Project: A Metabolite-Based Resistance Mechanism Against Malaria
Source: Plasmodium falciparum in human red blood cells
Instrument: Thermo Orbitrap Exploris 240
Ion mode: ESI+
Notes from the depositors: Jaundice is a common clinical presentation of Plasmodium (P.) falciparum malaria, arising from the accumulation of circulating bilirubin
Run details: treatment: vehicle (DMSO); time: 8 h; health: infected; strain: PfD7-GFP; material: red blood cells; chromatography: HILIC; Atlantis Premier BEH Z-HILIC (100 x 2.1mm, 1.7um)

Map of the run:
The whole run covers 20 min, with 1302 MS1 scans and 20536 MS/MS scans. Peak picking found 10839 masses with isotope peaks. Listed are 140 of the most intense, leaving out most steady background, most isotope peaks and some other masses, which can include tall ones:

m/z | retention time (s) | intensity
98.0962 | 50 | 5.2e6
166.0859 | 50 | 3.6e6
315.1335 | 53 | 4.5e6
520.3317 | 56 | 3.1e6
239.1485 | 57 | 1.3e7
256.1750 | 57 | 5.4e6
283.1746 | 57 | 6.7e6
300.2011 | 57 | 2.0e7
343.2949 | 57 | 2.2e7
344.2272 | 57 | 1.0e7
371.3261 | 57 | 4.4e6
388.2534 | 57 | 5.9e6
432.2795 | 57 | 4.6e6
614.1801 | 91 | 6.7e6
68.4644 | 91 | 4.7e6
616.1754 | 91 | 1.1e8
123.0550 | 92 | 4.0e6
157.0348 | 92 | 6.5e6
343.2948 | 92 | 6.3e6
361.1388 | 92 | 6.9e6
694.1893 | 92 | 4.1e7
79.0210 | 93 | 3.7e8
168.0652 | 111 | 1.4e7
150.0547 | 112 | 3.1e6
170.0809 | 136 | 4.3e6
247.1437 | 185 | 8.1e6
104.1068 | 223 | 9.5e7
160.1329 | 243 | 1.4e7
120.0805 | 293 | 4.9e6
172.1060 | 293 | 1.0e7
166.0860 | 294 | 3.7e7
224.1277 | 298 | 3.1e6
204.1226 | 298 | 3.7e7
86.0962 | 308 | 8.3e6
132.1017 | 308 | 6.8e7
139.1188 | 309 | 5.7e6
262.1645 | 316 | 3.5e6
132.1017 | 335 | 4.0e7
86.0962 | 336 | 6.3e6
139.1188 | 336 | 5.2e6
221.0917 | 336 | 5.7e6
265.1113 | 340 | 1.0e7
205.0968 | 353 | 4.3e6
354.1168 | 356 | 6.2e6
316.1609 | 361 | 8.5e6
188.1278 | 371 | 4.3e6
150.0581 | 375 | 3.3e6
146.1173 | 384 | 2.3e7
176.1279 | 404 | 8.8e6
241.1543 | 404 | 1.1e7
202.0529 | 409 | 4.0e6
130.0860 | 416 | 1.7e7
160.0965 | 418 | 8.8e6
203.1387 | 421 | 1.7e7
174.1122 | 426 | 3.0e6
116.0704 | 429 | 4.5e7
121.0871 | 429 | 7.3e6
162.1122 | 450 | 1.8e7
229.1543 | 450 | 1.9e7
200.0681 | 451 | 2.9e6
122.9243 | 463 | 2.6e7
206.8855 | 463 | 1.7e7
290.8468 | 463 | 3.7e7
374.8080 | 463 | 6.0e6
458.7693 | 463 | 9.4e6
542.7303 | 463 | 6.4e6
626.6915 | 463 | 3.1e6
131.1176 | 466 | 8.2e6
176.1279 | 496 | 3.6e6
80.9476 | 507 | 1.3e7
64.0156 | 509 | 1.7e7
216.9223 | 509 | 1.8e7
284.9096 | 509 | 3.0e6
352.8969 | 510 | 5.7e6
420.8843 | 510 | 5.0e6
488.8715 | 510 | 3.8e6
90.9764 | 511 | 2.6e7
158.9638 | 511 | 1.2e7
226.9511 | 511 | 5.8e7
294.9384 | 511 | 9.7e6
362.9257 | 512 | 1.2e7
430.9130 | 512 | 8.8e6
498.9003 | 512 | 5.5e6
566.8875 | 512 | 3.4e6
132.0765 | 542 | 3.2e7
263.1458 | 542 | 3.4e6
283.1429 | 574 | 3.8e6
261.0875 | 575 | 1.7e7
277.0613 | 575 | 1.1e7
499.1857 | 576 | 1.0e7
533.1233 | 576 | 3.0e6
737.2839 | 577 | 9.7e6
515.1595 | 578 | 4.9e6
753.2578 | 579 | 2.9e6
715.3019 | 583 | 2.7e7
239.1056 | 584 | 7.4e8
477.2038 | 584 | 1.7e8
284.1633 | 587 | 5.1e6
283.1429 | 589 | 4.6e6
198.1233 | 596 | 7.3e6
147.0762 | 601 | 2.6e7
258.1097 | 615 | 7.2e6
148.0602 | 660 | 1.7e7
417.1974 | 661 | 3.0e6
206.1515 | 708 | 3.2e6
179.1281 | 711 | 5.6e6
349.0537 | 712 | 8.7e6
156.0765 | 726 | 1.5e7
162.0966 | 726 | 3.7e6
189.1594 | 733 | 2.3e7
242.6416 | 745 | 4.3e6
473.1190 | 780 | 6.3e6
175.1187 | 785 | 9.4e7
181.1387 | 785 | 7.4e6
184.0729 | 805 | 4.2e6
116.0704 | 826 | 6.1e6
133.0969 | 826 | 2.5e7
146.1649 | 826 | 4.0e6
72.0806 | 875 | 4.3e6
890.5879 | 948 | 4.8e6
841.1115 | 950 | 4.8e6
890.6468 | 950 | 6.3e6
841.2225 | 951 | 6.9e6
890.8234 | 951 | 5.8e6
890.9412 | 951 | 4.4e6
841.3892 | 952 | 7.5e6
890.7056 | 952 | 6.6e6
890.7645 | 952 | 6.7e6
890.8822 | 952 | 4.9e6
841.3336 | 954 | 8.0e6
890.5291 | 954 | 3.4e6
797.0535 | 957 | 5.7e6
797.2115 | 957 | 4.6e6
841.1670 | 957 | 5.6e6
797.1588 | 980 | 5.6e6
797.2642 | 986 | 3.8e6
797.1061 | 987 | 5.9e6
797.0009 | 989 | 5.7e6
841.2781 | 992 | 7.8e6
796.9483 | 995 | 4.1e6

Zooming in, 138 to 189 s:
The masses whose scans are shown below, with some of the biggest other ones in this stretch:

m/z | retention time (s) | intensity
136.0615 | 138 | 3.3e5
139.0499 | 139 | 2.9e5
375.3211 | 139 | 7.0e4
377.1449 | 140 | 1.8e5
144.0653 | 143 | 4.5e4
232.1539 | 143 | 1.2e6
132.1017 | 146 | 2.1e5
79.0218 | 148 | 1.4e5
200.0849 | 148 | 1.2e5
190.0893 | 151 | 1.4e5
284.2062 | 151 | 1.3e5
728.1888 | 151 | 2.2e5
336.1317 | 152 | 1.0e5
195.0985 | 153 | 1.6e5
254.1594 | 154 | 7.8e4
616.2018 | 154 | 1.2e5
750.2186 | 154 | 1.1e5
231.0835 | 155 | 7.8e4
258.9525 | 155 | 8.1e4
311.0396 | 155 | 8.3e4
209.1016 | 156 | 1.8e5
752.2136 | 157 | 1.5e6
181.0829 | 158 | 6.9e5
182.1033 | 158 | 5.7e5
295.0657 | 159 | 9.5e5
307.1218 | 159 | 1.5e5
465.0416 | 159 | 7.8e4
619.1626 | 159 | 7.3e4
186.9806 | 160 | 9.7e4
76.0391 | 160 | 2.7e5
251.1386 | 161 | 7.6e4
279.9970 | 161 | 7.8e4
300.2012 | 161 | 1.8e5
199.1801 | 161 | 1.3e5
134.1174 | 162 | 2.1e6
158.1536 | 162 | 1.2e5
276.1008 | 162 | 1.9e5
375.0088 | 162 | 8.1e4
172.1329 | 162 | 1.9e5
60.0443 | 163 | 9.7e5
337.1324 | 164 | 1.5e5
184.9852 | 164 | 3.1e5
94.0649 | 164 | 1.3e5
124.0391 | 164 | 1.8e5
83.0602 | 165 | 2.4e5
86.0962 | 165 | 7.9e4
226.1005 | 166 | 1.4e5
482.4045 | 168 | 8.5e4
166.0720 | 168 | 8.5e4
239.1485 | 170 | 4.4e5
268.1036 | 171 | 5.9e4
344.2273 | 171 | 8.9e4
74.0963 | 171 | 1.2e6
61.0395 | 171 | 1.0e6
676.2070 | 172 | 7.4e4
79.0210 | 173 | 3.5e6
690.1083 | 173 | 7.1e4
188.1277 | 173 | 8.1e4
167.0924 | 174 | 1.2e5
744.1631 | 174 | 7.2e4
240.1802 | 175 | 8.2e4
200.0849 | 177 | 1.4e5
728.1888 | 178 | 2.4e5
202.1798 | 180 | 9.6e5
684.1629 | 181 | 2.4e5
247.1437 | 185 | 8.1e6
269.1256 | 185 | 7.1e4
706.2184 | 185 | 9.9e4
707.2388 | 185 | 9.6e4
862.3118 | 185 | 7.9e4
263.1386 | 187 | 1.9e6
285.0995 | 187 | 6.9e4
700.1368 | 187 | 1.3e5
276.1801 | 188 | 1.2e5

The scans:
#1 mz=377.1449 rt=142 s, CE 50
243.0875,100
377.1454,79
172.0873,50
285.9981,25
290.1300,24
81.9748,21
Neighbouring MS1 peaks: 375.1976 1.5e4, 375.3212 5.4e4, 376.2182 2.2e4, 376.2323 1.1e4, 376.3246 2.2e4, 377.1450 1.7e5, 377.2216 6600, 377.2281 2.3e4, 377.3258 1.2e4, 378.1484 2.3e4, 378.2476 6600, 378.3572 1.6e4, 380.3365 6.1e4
Peaks explained: 243.0875 C12H11N4O2+, 172.0873 C10H10N3+. [M+H]+ of C17H20N4O6: Riboflavin, Cc1cc2nc3c(=O)[nH]c(=O)nc-3n(CC(O)C(O)C(O)CO)c2cc1C, or an isomer much like it. Estimated probability 0.92. Class: Pteridines and derivatives.
Ranked candidates for C17H20N4O6 [M+H]+: Riboflavin, Cc1cc2nc3c(=O)[nH]c(=O)nc-3n(CC(O)C(O)C(O)CO)c2cc1C 48% | Cc1ccc2c(nc3c(=O)[nH]c(=O)nc-3n2CC(O)C(O)C(O)CO)c1C 16% | Cc1cccc2c1nc1c(=O)n(C)c(=O)nc-1n2CC(O)C(O)C(O)CO 4% | Cc1ccc2nc3c(=O)[nH]c(=O)nc-3n(CC(O)C(O)C(O)CO)c2c1C 4% | not listed 28%

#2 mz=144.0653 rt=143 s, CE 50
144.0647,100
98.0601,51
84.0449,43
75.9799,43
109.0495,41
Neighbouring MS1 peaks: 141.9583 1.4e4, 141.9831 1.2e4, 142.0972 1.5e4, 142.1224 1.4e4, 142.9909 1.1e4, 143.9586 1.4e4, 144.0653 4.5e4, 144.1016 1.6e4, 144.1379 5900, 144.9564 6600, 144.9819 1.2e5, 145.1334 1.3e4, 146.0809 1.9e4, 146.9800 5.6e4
Fragment formulas: 98.0601 C5H8NO+, 84.0449 C4H6NO+. The ion is C6H10NO3+. Estimated probability 0.98.
Ranked candidates: Methyl L-pyroglutamate, COC(=O)C1CCC(O)=N1 as [M+H]+ 30% | Glutamic acid gamma methyl ester, COC(=O)CCC(N)C(=O)O as [M+H-H2O]+ 12% | not listed 58%

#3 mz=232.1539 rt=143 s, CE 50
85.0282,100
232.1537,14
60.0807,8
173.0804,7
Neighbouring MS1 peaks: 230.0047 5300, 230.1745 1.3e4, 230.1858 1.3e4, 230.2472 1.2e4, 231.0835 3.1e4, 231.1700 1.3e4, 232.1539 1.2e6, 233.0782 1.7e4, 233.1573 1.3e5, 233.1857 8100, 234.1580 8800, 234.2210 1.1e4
Assigned product ions: 173.0804 C8H13O4+, 85.0282 C4H5O2+, 60.0807 C3H10N+. Level 3: CAR 4:0 | C11H21NO4 | [M+H]+.

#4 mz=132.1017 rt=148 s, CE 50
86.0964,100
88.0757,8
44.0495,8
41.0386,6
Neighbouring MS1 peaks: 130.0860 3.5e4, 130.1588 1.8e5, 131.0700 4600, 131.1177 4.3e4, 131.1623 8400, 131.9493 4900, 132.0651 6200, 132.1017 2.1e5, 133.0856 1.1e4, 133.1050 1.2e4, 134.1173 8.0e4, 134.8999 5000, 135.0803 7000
Fragments: 88.0757 C4H10NO+, 86.0964 C5H12N+. C6H14NO2+; most likely C6H13NO2 as [M+H]+. No structure assigned. Estimated probability 0.90. Class: Carboxylic acids and derivatives.
Ranked candidates for C6H13NO2 [M+H]+: Leucine, CC(C)CC(N)C(=O)O 11% | not listed 89%

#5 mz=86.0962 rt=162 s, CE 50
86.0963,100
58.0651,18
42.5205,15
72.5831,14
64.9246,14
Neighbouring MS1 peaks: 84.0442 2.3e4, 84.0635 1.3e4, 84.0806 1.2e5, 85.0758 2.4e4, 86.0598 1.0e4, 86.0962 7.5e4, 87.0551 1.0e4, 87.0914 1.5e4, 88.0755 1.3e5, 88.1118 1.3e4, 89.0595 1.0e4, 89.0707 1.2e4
The ion is C5H12N+. May be an in-source fragment.

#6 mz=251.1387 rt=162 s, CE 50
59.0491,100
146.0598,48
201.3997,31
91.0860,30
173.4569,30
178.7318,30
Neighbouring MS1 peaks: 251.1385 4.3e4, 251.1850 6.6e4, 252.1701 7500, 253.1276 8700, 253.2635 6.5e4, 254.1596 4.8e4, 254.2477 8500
Fragments: 146.0598 C9H8NO+, 91.0860 C3H11N2O+, 59.0491 C3H7O+. C13H19N2O3+; most likely C13H18N2O3 as [M+H]+. No structure assigned. Estimated probability 0.72. The spectrum may be mixed.

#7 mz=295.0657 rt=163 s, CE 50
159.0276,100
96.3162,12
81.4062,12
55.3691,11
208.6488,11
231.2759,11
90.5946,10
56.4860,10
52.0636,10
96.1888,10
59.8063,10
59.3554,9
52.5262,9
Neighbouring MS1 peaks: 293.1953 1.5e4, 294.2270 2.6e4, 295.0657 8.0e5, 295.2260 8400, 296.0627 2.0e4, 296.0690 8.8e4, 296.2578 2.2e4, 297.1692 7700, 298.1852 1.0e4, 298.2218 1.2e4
Ion formula probably C10H8N8NaO2+. This ion alone may not settle the call. Estimated probability 0.87.

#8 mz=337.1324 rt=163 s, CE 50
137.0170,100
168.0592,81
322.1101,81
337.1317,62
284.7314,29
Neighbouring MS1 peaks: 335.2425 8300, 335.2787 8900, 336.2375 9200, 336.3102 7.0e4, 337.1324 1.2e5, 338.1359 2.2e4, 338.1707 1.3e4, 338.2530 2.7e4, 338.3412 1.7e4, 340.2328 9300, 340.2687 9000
Peaks explained: 168.0592 C7H10N3S+, 137.0170 C6H5N2S+. Ion formula probably C15H21N4O3S+. Estimated probability 0.69.

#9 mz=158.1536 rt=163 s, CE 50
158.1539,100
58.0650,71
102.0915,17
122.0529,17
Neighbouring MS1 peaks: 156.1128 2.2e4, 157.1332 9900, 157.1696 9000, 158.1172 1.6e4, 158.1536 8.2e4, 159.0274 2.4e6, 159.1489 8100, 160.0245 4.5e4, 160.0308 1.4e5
Assigned ions: 102.0915 C5H12NO+, 58.0650 C3H8N+. C9H20NO+; most likely C9H19NO as [M+H]+. No structure assigned. Estimated probability 0.72.
Ranked candidates for C9H19NO [M+H]+: 2,2,6,6-Tetramethyl-4-piperidinol, CC1(C)CC(O)CC(C)(C)N1 28% | not listed 72%

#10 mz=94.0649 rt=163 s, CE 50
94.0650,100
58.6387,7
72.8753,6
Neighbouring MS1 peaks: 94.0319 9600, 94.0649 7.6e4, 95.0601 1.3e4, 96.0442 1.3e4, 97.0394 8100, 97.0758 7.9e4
The ion is C6H8N+. A better scan would help confirm this.

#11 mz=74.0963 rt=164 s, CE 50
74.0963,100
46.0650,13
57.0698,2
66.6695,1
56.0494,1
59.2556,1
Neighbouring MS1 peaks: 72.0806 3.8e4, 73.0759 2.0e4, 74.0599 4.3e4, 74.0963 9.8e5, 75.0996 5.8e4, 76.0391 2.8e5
Assigned ions: 57.0698 C4H9+, 46.0650 C2H8N+. The ion is C4H12N+. Estimated probability 1.00. Class: Organonitrogen compounds. May be an in-source fragment.

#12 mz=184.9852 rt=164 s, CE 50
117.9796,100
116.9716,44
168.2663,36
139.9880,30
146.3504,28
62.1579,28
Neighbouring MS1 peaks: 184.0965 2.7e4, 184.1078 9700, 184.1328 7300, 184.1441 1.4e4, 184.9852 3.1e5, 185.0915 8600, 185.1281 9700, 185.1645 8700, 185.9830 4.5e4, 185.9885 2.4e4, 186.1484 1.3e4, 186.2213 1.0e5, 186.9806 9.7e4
Likely inorganic or metal-containing ion. A better scan would help confirm this. Estimated probability 0.78.

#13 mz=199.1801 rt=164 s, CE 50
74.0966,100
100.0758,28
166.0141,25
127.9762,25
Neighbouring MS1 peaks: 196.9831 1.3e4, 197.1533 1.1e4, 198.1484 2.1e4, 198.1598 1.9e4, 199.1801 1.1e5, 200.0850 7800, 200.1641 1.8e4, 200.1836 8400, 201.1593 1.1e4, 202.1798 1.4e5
Fragments: 100.0758 C5H10NO+, 74.0966 C4H12N+. C11H23N2O+; most likely C11H22N2O as [M+H]+. No structure assigned. Estimated probability 0.82. Class: Organic carbonic acids and derivatives.
Ranked candidates for C11H22N2O [M+H]+: 3-cyclohexyl-1,1-diethylurea, CCN(CC)C(=O)NC1CCCCC1 28% | not listed 72%

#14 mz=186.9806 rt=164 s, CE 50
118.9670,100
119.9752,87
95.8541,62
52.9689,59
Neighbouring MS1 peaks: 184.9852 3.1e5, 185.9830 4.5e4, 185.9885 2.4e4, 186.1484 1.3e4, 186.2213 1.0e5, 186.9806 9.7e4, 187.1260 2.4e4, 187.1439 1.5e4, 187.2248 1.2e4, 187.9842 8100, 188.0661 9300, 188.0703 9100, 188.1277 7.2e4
Likely inorganic or metal-containing ion. Estimated probability 0.65.

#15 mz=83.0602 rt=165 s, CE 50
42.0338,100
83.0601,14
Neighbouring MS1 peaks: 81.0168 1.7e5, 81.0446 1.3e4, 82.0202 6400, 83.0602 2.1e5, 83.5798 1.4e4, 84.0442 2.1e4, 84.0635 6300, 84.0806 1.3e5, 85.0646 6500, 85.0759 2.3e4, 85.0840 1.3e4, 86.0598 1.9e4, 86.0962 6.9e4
The ion is C4H7N2+. A better scan would help confirm this. Estimated probability 0.98.

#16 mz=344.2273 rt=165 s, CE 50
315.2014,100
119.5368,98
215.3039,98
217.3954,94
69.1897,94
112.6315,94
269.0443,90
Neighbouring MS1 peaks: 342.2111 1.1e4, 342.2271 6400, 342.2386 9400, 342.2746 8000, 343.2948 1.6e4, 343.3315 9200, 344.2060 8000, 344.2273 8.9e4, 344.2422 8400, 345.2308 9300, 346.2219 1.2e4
Ion formula probably C14H34NO8+. A better scan would help confirm this. Some main peaks are unassigned, so the spectrum may be mixed.

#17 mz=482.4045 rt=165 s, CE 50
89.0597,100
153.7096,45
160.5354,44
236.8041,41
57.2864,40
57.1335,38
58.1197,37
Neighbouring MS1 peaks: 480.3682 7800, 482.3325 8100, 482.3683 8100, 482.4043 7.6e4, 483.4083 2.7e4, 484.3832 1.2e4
Ion formula probably C25H56NO7+. A better scan would help confirm this. Some main peaks are unassigned, so the spectrum may be mixed.

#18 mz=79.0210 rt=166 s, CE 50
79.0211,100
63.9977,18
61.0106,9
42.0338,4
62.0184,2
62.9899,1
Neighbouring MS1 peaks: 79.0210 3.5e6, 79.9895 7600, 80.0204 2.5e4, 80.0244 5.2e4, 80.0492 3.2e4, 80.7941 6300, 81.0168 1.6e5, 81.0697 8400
Fragments: 62.9899 CH3OS+, 61.0106 C2H5S+. Likely Dimethyl sulfoxide, C[S+](C)[O-] (C2H6OS, [M+H]+). Estimated probability 0.89.
Ranked candidates for C2H6OS [M+H]+: Dimethyl sulfoxide, C[S+](C)[O-] 89% | not listed 11%

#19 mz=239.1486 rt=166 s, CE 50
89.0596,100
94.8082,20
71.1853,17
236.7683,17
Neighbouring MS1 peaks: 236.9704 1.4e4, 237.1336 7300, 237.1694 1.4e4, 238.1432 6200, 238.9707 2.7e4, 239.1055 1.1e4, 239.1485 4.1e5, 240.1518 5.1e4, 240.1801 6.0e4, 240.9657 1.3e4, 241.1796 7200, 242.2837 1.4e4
The ion is C10H23O6+. A better scan would help confirm this. Estimated probability 0.96.
Ranked candidates for C10H22O6 [M+H]+: pentaethylene glycol, OCCOCCOCCOCCOCCO 43% | not listed 57%

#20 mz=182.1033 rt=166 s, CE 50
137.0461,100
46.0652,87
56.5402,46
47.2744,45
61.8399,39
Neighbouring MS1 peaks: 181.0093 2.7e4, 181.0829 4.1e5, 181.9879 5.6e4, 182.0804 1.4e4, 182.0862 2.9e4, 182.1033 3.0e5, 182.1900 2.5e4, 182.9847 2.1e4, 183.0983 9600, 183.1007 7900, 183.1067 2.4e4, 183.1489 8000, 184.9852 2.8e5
Fragments: 137.0461 C5H5N4O+, 46.0652 C2H8N+. C7H12N5O+; most likely C7H11N5O as [M+H]+. No structure assigned. Estimated probability 0.90.

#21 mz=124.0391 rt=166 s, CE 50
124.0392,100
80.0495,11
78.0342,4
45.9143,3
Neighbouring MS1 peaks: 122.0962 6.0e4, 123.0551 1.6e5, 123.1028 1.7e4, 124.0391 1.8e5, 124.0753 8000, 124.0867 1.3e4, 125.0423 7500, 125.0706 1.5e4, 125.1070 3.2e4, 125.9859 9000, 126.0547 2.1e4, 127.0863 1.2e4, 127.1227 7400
The ion is C6H6NO2+. May be an in-source fragment. Estimated probability 1.00.

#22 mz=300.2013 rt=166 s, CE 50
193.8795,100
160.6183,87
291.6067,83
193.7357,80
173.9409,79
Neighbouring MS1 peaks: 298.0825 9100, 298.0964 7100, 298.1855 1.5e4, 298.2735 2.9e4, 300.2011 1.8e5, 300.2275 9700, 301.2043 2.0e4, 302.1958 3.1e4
The ion is C12H30NO7+. A better scan would help confirm this. Some main peaks are unassigned, so the spectrum may be mixed.

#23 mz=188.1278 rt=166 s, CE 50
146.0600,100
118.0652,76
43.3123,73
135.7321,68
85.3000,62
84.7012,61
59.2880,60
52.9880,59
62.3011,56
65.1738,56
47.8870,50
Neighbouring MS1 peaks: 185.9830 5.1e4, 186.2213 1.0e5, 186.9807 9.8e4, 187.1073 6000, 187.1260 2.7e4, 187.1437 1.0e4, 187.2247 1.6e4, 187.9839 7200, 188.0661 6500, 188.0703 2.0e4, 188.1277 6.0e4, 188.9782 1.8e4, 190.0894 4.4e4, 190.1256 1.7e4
The ion is C9H18NO3+. A better scan would help confirm this. Some main peaks are unassigned, so the spectrum may be mixed.

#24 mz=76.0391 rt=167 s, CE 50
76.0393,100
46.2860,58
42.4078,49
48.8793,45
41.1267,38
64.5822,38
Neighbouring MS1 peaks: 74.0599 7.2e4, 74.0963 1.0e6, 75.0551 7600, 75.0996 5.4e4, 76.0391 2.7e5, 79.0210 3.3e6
Ion formula probably C2H6NO2+. A better scan would help confirm this. Some main peaks are unassigned, so the spectrum may be mixed.

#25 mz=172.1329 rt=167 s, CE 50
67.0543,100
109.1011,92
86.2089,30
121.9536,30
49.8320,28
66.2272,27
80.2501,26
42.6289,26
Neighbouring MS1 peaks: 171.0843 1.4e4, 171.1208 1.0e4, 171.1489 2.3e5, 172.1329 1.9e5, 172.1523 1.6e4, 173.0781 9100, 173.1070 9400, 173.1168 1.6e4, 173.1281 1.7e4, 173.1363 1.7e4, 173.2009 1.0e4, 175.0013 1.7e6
The ion is C9H18NO2+. Estimated probability 0.99.

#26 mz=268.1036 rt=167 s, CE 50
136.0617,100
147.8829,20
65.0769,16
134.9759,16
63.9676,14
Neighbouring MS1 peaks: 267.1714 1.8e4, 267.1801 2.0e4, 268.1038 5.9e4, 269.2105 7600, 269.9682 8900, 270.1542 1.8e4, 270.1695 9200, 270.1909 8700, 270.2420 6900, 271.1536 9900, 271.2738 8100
Ion formula probably C10H14N5O4+. Estimated probability 0.89.
Ranked candidates for C10H13N5O4 [M+H]+: 2-(hydroxymethyl)-5-(2-imino-1H-purin-9-yl)oxolane-3,4-diol, N=c1nc2c(c[nH]1)ncn2C1OC(CO)C(O)C1O 14% | Adenosine, Nc1ncnc2c1ncn2C1OC(CO)C(O)C1O 6% | 2-(6-aminopurin-9-yl)oxane-3,4,5-triol, Nc1ncnc2c1ncn2C1OCC(O)C(O)C1O 4% | not listed 76%

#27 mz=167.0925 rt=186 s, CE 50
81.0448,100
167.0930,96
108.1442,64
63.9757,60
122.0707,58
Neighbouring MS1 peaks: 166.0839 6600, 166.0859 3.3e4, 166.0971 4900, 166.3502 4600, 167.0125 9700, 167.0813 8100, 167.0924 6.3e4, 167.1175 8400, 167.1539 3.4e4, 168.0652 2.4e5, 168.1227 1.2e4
Fragment formulas: 122.0707 C6H8N3+, 81.0448 C4H5N2+. C7H11N4O+; most likely C7H10N4O as [M+H]+. No structure assigned. Estimated probability 0.83.
Ranked candidates for C7H10N4O [M+H]+: 4-amino-5-formamidomethyl-2-methylpyrimidine, Cc1ncc(CNC=O)c(N)n1 43% | 3-methyl-7,8-dihydro-4H-imidazo[4,5-d][1,3]diazepin-8-ol, Cn1cnc2c1NC=NCC2O 5% | not listed 52%

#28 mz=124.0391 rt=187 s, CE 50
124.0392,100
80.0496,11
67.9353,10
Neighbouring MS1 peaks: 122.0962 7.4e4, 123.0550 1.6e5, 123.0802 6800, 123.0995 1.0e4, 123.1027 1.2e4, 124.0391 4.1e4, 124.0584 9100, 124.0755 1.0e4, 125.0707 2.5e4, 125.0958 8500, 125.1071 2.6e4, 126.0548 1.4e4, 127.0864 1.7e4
C6H6NO2+; most likely C6H5NO2 as [M+H]+. No structure assigned. A better scan would help confirm this. Estimated probability 0.80.
Ranked candidates for C6H5NO2 [M+H]+: nicotinic acid, O=C(O)c1cccnc1 44% | Isonicotinic acid, O=C(O)c1ccncc1 15% | 3H-dioxolo[3,4-b]pyridine, c1cnc2c(c1)COO2 3% | not listed 38%

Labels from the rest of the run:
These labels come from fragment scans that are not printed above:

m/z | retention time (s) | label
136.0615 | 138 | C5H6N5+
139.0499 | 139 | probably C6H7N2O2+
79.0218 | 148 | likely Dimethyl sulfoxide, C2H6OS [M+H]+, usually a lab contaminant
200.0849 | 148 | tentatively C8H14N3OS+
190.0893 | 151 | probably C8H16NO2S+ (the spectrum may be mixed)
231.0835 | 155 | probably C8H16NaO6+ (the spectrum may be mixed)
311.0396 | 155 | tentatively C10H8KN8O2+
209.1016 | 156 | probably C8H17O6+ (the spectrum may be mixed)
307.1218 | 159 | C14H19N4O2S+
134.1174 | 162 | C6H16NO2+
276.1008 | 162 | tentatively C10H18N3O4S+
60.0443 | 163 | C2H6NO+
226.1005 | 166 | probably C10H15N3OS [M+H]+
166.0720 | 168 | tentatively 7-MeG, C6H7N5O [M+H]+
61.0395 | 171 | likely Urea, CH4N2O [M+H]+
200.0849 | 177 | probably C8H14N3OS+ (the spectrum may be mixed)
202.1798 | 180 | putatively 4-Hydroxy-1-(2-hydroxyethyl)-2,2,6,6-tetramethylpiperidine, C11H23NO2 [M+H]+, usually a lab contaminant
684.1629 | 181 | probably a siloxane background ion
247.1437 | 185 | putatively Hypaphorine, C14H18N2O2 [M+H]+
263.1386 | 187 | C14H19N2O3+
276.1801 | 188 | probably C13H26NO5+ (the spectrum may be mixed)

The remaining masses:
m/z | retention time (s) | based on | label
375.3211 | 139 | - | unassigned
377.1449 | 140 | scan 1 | Riboflavin or an isomer, C17H20N4O6 [M+H]+
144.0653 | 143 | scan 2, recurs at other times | C6H10NO3+ (perhaps background, or a peak's tail)
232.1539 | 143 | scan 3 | CAR 4:0, C11H21NO4 [M+H]+
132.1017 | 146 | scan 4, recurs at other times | probably C6H13NO2 [M+H]+ (perhaps background, or a peak's tail)
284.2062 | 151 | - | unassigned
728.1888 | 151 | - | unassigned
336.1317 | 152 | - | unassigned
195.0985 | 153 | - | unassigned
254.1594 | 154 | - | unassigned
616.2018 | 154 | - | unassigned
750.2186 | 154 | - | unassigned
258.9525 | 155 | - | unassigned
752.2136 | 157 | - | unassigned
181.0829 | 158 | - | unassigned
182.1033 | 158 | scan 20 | probably C7H11N5O [M+H]+
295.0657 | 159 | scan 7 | tentatively C10H8N8NaO2+
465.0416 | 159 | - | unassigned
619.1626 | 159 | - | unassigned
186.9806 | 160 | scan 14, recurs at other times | probably an inorganic or metal-containing ion (perhaps background, or a peak's tail)
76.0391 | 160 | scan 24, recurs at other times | tentatively C2H6NO2+ (the spectrum may be mixed) (perhaps background, or a peak's tail)
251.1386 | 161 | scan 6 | probably C13H18N2O3 [M+H]+ (the spectrum may be mixed)
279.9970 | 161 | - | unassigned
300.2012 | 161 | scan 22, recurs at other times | probably C12H30NO7+ (the spectrum may be mixed) (perhaps background, or a peak's tail)
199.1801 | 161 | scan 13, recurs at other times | probably C11H22N2O [M+H]+ (perhaps background, or a peak's tail)
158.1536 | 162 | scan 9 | probably C9H19NO [M+H]+
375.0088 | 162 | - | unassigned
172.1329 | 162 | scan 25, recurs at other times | C9H18NO2+ (perhaps background, or a peak's tail)
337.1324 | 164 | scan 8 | tentatively C15H21N4O3S+
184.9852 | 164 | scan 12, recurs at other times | probably an inorganic or metal-containing ion (perhaps background, or a peak's tail)
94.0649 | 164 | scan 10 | probably C6H8N+
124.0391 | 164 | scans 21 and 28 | probably C6H5NO2 [M+H]+
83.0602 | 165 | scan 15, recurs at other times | probably C4H7N2+ (perhaps background, or a peak's tail)
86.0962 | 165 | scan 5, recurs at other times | probably C5H12N+ (perhaps background, or a peak's tail)
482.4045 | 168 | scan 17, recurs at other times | tentatively C25H56NO7+ (the spectrum may be mixed) (perhaps background, or a peak's tail)
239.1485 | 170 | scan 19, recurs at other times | probably C10H23O6+ (perhaps background, or a peak's tail)
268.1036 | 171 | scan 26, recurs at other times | tentatively C10H14N5O4+ (perhaps background, or a peak's tail)
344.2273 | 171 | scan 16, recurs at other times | tentatively C14H34NO8+ (the spectrum may be mixed) (perhaps background, or a peak's tail)
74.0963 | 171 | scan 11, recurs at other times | C4H12N+ (perhaps background, or a peak's tail)
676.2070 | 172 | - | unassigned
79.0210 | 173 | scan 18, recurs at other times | likely Dimethyl sulfoxide, C2H6OS [M+H]+, usually a lab contaminant (perhaps background, or a peak's tail)
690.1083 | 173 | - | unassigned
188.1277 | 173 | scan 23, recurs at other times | probably C9H18NO3+ (the spectrum may be mixed) (perhaps background, or a peak's tail)
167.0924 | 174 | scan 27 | probably C7H10N4O [M+H]+
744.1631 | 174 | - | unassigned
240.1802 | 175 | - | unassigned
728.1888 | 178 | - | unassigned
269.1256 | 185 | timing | probably [M+Na]+ of the molecule that gives 247.1437 (putatively Hypaphorine)
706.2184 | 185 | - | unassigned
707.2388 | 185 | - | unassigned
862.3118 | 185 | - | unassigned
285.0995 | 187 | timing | probably [M+K]+ of the molecule that gives 247.1437 (putatively Hypaphorine)
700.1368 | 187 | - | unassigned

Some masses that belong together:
- At 185 s, 3 masses probably come from one molecule, putatively Hypaphorine (C14H18N2O2): 247.1437 [M+H]+, 269.1256 [M+Na]+ and 285.0995 [M+K]+.